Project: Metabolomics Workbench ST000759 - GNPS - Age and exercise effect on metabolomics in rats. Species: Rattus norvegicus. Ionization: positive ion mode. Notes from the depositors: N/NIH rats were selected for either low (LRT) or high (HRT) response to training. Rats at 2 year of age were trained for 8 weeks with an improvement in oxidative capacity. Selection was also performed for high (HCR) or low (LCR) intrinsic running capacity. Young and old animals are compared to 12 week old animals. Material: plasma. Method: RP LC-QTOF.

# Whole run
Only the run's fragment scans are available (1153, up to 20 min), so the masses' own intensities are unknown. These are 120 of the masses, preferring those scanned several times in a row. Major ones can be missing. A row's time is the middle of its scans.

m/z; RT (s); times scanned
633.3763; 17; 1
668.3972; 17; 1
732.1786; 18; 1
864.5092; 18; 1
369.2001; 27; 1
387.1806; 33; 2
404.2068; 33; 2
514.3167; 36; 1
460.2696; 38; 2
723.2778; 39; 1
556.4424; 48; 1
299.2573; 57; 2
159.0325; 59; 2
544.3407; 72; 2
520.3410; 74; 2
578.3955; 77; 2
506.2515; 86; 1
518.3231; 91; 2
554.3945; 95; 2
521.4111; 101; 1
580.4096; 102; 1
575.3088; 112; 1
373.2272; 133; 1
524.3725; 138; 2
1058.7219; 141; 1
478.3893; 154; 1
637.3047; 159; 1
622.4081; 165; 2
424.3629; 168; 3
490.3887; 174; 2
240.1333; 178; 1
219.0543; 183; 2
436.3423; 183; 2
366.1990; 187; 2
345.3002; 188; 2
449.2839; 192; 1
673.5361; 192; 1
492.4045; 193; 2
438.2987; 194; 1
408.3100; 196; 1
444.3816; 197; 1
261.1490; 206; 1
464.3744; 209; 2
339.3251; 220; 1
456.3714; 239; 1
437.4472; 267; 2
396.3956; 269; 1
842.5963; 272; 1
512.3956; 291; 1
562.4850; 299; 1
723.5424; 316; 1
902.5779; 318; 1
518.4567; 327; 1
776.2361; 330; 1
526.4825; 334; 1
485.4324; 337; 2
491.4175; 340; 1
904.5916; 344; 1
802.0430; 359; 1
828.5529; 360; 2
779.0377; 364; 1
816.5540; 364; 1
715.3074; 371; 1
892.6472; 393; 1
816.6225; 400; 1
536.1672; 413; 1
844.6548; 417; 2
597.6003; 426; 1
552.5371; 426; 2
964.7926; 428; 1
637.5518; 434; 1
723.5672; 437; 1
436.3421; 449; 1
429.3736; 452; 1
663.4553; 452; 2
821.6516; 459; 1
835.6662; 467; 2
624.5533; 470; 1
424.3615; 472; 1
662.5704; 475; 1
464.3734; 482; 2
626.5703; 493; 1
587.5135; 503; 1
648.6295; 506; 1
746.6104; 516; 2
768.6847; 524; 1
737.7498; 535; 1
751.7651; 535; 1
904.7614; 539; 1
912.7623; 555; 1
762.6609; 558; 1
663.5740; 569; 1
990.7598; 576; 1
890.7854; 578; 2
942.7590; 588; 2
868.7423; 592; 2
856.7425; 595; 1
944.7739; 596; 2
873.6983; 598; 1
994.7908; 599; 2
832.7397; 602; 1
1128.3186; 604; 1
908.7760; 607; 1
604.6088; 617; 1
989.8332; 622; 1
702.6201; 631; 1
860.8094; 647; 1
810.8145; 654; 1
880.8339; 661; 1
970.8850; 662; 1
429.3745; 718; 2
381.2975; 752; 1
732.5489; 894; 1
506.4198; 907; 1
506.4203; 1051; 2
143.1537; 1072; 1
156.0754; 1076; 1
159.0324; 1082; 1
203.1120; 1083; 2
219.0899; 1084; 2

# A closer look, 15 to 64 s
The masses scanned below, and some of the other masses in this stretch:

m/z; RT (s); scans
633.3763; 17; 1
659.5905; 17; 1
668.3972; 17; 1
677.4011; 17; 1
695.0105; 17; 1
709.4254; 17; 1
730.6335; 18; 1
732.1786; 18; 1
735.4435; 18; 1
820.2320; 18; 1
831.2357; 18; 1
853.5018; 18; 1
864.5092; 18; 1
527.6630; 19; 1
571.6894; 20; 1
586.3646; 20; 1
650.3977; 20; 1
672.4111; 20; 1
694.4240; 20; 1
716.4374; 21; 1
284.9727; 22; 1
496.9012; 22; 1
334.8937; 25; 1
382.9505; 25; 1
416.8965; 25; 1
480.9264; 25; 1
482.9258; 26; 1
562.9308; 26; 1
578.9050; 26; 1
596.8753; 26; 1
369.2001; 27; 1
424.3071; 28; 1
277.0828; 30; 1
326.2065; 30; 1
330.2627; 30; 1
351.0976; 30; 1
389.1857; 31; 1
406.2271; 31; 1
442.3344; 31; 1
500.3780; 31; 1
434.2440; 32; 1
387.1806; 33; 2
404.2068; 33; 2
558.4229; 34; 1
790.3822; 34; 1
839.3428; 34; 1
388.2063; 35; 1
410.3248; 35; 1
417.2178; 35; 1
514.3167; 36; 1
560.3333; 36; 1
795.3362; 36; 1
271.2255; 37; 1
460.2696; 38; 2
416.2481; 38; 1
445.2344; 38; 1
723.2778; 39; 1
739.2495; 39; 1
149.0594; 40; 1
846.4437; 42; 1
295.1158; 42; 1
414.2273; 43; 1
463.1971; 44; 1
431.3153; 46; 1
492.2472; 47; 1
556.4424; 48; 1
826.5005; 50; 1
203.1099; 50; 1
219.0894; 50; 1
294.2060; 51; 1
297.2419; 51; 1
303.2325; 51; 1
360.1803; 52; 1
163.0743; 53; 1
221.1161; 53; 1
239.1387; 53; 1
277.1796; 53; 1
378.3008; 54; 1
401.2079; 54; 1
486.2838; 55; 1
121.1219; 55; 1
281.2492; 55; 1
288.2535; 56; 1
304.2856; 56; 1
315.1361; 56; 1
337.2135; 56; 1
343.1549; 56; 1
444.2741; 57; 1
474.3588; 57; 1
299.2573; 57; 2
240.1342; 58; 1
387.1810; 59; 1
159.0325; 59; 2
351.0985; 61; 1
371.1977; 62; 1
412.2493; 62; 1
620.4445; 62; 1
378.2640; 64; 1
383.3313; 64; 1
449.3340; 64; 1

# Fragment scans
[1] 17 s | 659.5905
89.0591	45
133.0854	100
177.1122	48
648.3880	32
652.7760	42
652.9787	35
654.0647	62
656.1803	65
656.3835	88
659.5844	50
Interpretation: Low-mass fragments fit 89.0591 C4H9O2+.

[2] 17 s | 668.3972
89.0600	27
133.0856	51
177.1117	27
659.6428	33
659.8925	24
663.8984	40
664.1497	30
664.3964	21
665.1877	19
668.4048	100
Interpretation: Low-mass fragments fit 89.0600 C4H9O2+.

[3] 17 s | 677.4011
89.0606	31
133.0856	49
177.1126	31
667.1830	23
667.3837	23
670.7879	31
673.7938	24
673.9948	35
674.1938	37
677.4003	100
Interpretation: Low-mass fragments fit 89.0606 C4H9O2+.

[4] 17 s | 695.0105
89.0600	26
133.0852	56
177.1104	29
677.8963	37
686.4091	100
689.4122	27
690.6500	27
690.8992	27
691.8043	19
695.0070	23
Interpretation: Low-mass fragments fit 89.0600 C4H9O2+.

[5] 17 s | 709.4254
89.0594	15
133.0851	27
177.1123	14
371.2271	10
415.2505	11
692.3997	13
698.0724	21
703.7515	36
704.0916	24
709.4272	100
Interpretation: Precursor loses NH3 to 692.3997. Low-mass fragments fit 89.0594 C4H9O2+.

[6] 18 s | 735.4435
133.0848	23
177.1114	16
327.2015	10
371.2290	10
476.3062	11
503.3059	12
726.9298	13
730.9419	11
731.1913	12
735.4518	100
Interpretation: Unknown.

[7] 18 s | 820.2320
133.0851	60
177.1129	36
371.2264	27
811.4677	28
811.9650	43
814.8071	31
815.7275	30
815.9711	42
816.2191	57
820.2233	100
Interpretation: No annotation.

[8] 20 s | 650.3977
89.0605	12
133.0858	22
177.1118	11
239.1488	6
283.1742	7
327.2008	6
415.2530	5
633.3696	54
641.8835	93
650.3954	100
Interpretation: Precursor loses NH3 to 633.3696. Low-mass fragments fit 89.0605 C4H9O2+.

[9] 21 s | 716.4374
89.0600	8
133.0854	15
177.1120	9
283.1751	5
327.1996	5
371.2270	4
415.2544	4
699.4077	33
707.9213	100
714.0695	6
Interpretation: Precursor loses NH3 to 699.4077. Low-mass fragments fit 89.0600 C4H9O2+.

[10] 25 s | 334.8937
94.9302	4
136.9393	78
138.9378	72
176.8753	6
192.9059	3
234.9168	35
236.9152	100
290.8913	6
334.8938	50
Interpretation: Reads as inorganic or metal-containing ion. (p = 0.80)

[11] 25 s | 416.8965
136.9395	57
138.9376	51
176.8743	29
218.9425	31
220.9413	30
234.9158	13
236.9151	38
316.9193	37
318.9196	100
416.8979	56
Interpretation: Reads as inorganic or metal-containing ion. (p = 0.80)

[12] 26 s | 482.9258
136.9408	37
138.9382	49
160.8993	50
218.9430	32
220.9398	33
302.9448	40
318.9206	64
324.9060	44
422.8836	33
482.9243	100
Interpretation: Reads as inorganic or metal-containing ion. (p = 0.80)

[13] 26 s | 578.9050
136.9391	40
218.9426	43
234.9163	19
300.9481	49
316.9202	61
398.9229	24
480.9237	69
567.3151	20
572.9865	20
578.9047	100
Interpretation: Reads as inorganic or metal-containing ion. (p = 0.80)

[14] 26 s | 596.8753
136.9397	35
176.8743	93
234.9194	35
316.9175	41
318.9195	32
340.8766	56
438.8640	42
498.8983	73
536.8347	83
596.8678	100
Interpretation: Reads as inorganic or metal-containing ion. (p = 0.80)

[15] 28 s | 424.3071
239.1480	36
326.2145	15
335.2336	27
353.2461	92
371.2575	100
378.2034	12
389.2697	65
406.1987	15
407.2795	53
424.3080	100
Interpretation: Precursor loses NH3 to 407.2795, H2O + NH3 to 389.2697.

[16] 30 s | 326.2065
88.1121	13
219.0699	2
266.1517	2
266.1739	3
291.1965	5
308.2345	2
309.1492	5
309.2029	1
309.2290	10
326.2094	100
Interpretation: Low-mass fragments fit 88.1121 C5H14N+.

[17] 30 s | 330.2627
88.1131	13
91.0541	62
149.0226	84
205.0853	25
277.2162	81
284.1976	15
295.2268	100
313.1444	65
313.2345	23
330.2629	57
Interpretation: Precursor loses NH3 to 313.2345. Low-mass fragments fit 91.0541 C7H7+, 88.1131 C5H14N+.

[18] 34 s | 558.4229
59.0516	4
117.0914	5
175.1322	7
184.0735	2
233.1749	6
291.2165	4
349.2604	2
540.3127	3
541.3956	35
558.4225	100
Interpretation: Tentatively PPG (9), CC(O)COC(C)COC(C)COC(C)COC(C)COC(C)COC(C)COC(C)COC(C)CO (C27H56O10, [M+NH4]+). (p = 0.67).
Chance of each structure for C27H56O10 [M+NH4]+:
- PPG (9), CC(O)COC(C)COC(C)COC(C)COC(C)COC(C)COC(C)COC(C)COC(C)CO 67%
- none of these 33%
Annotated peaks:
- 558.4225: C27H60NO10+ (precursor)
- 541.3956: C27H57O10+
- 291.2165: C15H31O5+
- 233.1749: C12H25O4+
- 175.1322: C9H19O3+
- 117.0914: C6H13O2+

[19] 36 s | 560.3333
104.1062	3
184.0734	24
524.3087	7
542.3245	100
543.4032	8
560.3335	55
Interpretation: Formula candidates: C26H52NNaO8P+, score 0.41; C30H46N3O7+, score 0.18.

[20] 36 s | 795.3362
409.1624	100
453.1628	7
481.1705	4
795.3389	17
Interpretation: The ion is C44H52NaO12+. A better scan would help confirm this. (p = 0.91)

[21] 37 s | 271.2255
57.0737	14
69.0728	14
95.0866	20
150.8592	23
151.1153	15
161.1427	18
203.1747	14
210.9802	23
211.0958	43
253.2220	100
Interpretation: Tentative composition C16H31O3+. A better scan would help confirm this.

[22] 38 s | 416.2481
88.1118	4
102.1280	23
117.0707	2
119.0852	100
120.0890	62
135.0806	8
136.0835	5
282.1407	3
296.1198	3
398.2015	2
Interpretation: Low-mass fragments fit 119.0852 C9H11+, 102.1280 C6H16N+.

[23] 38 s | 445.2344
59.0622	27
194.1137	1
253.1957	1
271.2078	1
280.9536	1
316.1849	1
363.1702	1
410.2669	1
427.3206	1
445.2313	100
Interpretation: The ion is C24H33N2O6+. This ion alone may not settle the call.

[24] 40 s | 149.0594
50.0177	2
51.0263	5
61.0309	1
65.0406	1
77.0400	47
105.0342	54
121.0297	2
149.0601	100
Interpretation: Tentative composition C9H9O2+. May be an in-source fragment. (p = 0.80).
Annotated peaks:
- 149.0601: C9H9O2+ (precursor)
- 121.0297: C7H5O2+
- 105.0342: C7H5O+

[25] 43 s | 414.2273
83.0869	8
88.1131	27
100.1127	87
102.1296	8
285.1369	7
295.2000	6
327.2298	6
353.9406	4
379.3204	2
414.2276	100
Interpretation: Tentative composition C24H32NO5+. A better scan would help confirm this. (p = 0.87).
Annotated peaks:
- 414.2276: C24H32NO5+ (precursor)
- 327.2298: C22H31O2+

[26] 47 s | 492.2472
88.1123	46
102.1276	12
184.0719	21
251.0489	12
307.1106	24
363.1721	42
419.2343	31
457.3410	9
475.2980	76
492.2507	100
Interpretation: Low-mass fragments fit 102.1276 C6H16N+, 88.1123 C5H14N+.

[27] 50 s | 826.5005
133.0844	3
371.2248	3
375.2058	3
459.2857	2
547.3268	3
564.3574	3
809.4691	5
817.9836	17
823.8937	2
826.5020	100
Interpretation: Precursor loses NH3 to 809.4691.

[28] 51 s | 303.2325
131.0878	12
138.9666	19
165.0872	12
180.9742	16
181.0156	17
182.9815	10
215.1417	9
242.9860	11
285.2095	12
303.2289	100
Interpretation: Tentative composition C20H31O2+.

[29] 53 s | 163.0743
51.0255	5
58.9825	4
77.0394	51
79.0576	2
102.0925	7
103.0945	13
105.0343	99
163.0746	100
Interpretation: Low-mass fragments fit 77.0394 C6H5+.

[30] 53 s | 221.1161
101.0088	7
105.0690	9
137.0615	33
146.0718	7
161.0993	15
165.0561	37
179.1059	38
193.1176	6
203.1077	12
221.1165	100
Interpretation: The ion is C13H17O3+. A better scan would help confirm this.

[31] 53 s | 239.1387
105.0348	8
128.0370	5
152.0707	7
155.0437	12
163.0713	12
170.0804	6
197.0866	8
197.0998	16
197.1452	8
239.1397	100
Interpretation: Unknown.

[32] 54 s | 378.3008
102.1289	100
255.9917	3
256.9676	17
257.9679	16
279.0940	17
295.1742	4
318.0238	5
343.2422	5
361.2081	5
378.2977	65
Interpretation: Low-mass fragments fit 102.1289 C6H16N+. Formula candidates: C23H40NO3+, score 0.43.

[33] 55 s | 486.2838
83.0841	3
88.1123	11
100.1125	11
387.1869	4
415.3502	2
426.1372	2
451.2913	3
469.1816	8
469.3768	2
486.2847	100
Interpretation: Low-mass fragments fit 100.1125 C6H14N+, 88.1123 C5H14N+.

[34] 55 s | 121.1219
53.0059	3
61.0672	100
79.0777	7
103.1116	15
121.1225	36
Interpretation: Tentative composition C6H17O2+. Some main peaks are unassigned, so the spectrum may be mixed.

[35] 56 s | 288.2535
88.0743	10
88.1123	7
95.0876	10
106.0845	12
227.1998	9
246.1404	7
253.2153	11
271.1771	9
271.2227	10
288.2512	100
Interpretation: The ion is C16H34NO3+. A better scan would help confirm this.

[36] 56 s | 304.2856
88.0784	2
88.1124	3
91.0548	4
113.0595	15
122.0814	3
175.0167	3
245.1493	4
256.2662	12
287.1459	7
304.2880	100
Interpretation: Low-mass fragments fit 122.0814 C4H12NO3+, 91.0548 C7H7+, 88.1124 C5H14N+.

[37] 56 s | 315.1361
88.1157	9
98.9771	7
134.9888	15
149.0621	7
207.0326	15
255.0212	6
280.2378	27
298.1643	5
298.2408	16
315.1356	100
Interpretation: The ion is C17H24KO3+. This ion alone may not settle the call.

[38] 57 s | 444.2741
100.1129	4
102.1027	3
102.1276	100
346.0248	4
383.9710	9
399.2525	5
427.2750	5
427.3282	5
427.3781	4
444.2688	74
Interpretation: Low-mass fragments fit 102.1276 C6H16N+. Formula candidates: C26H38NO5+, score 0.34.

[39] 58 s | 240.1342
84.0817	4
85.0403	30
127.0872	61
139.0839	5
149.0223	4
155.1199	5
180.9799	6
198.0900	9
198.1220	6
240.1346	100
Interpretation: Tentative composition C11H18N3O3+. (p = 0.59).
Annotated peaks:
- 240.1346: C11H18N3O3+ (precursor)
- 198.1220: C9H16N3O2+
- 127.0872: C6H11N2O+
- 85.0403: C3H5N2O+
- 84.0817: C5H10N+

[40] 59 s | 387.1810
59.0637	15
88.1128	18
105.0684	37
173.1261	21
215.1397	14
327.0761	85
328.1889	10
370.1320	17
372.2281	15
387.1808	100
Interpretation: Tentative composition C22H27O6+.

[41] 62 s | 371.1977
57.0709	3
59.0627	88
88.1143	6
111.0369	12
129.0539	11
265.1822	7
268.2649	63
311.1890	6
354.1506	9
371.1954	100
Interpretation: Tentative composition C19H32O5P+. A better scan would help confirm this.

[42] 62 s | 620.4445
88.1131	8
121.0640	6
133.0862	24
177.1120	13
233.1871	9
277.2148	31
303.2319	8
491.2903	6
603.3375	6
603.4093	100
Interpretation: Tentatively Igepal CA, CC(C)(C)CC(C)(C)c1ccc(OCCOCCOCCOCCOCCOCCOCCOCCOCCO)cc1 (C32H58O10, [M+NH4]+). (p = 0.56). Class: Benzene and substituted derivatives.
Chance of each structure for C32H58O10 [M+NH4]+:
- Igepal CA, CC(C)(C)CC(C)(C)c1ccc(OCCOCCOCCOCCOCCOCCOCCOCCOCCO)cc1 56%
- CCCCCCCCc1ccc(OCCOCCOCCOCCOCCOCCOCCOCCOCCO)cc1 13%
- none of these 31%
Annotated peaks:
- 603.4093: C32H59O10+
- 303.2319: C20H31O2+
- 277.2148: C18H29O2+
- 177.1120: C8H17O4+
- 133.0862: C6H13O3+
- 121.0640: C8H9O+

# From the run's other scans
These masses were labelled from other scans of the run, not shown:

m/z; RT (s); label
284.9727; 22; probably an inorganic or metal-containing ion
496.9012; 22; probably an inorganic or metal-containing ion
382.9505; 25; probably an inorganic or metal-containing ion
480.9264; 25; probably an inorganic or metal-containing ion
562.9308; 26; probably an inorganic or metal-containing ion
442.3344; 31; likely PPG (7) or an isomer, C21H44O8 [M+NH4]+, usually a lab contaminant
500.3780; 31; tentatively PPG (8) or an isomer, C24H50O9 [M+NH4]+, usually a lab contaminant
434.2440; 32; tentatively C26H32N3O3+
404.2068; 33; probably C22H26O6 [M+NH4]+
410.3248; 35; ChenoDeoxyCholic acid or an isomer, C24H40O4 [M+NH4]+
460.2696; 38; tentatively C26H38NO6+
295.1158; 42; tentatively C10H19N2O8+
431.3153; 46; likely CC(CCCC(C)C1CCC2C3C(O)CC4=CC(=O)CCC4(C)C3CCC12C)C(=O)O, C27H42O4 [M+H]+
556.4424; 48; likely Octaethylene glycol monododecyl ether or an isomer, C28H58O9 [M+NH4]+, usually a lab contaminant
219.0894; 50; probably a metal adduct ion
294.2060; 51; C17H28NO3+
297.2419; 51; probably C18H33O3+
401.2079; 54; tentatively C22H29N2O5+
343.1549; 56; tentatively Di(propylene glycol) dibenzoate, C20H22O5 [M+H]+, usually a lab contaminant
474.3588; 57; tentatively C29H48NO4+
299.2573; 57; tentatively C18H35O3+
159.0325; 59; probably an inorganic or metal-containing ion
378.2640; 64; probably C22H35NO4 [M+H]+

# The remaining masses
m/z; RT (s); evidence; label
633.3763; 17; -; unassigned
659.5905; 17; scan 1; unassigned
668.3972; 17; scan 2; unassigned
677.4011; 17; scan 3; unassigned
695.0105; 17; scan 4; unassigned
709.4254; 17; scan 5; unassigned
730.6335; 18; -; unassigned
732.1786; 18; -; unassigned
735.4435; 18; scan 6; unassigned
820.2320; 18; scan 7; unassigned
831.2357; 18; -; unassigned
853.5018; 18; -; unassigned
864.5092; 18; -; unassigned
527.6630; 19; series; likely an ethoxylated polymer, one of a series 44.026 Da apart in neutral mass
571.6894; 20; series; likely an ethoxylated polymer, one of a series 44.026 Da apart in neutral mass
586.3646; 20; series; likely an ethoxylated polymer, one of a series 44.026 Da apart in neutral mass
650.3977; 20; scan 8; unassigned
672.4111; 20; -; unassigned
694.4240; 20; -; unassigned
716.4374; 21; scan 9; unassigned
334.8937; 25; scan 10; probably an inorganic or metal-containing ion
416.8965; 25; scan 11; probably an inorganic or metal-containing ion
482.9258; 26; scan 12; probably an inorganic or metal-containing ion
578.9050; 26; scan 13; probably an inorganic or metal-containing ion
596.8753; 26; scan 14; probably an inorganic or metal-containing ion
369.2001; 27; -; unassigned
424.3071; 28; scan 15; unassigned
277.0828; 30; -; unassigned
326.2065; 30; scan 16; unassigned
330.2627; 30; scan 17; unassigned
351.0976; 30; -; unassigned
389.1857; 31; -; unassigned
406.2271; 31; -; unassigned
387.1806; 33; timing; probably [M+H]+ of the molecule that gives 404.2068 (C22H26O6)
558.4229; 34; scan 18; tentatively PPG (9), C27H56O10 [M+NH4]+, usually a lab contaminant
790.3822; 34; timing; probably [2M+NH4]+ of the molecule that gives 404.2068 (C22H26O6)
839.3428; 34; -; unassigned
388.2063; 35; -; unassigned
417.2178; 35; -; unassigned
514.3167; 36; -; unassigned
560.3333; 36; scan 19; unassigned
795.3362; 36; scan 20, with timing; probably [2M+Na]+ of the molecule that gives 404.2068 (C22H26O6)
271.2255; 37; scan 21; tentatively C16H31O3+
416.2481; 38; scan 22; unassigned
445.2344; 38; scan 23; probably C24H33N2O6+
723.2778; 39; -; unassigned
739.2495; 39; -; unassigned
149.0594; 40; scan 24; tentatively C9H9O2+
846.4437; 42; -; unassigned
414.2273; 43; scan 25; tentatively C24H32NO5+
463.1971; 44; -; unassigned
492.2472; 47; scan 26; unassigned
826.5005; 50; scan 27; unassigned
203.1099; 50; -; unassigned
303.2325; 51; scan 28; tentatively C20H31O2+
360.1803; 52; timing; probably [M+NH4]+ of the molecule that gives 343.1549 (tentatively Di(propylene glycol) dibenzoate), usually a lab contaminant
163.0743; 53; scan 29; unassigned
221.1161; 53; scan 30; probably C13H17O3+
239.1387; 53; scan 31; unassigned
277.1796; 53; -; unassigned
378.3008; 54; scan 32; unassigned
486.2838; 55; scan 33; unassigned
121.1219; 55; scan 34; tentatively C6H17O2+ (the spectrum may be mixed)
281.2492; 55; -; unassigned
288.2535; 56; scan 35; probably C16H34NO3+
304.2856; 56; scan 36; unassigned
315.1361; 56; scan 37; probably C17H24KO3+
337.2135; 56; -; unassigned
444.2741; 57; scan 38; unassigned
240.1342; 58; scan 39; tentatively C11H18N3O3+
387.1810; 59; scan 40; tentatively C22H27O6+
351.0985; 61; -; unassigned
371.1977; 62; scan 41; tentatively C19H32O5P+
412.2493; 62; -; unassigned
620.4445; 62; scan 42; tentatively Igepal CA, C32H58O10 [M+NH4]+, usually a lab contaminant
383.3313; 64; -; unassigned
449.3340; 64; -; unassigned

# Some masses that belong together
- At 33 s, 4 masses probably come from one molecule, C22H26O6: 404.2068 [M+NH4]+, 387.1806 [M+H]+, 795.3362 [2M+Na]+ and 790.3822 [2M+NH4]+.
- At 56 s, 2 masses probably come from one molecule, tentatively Di(propylene glycol) dibenzoate (C20H22O5), usually a lab contaminant: 343.1549 [M+H]+ and 360.1803 [M+NH4]+.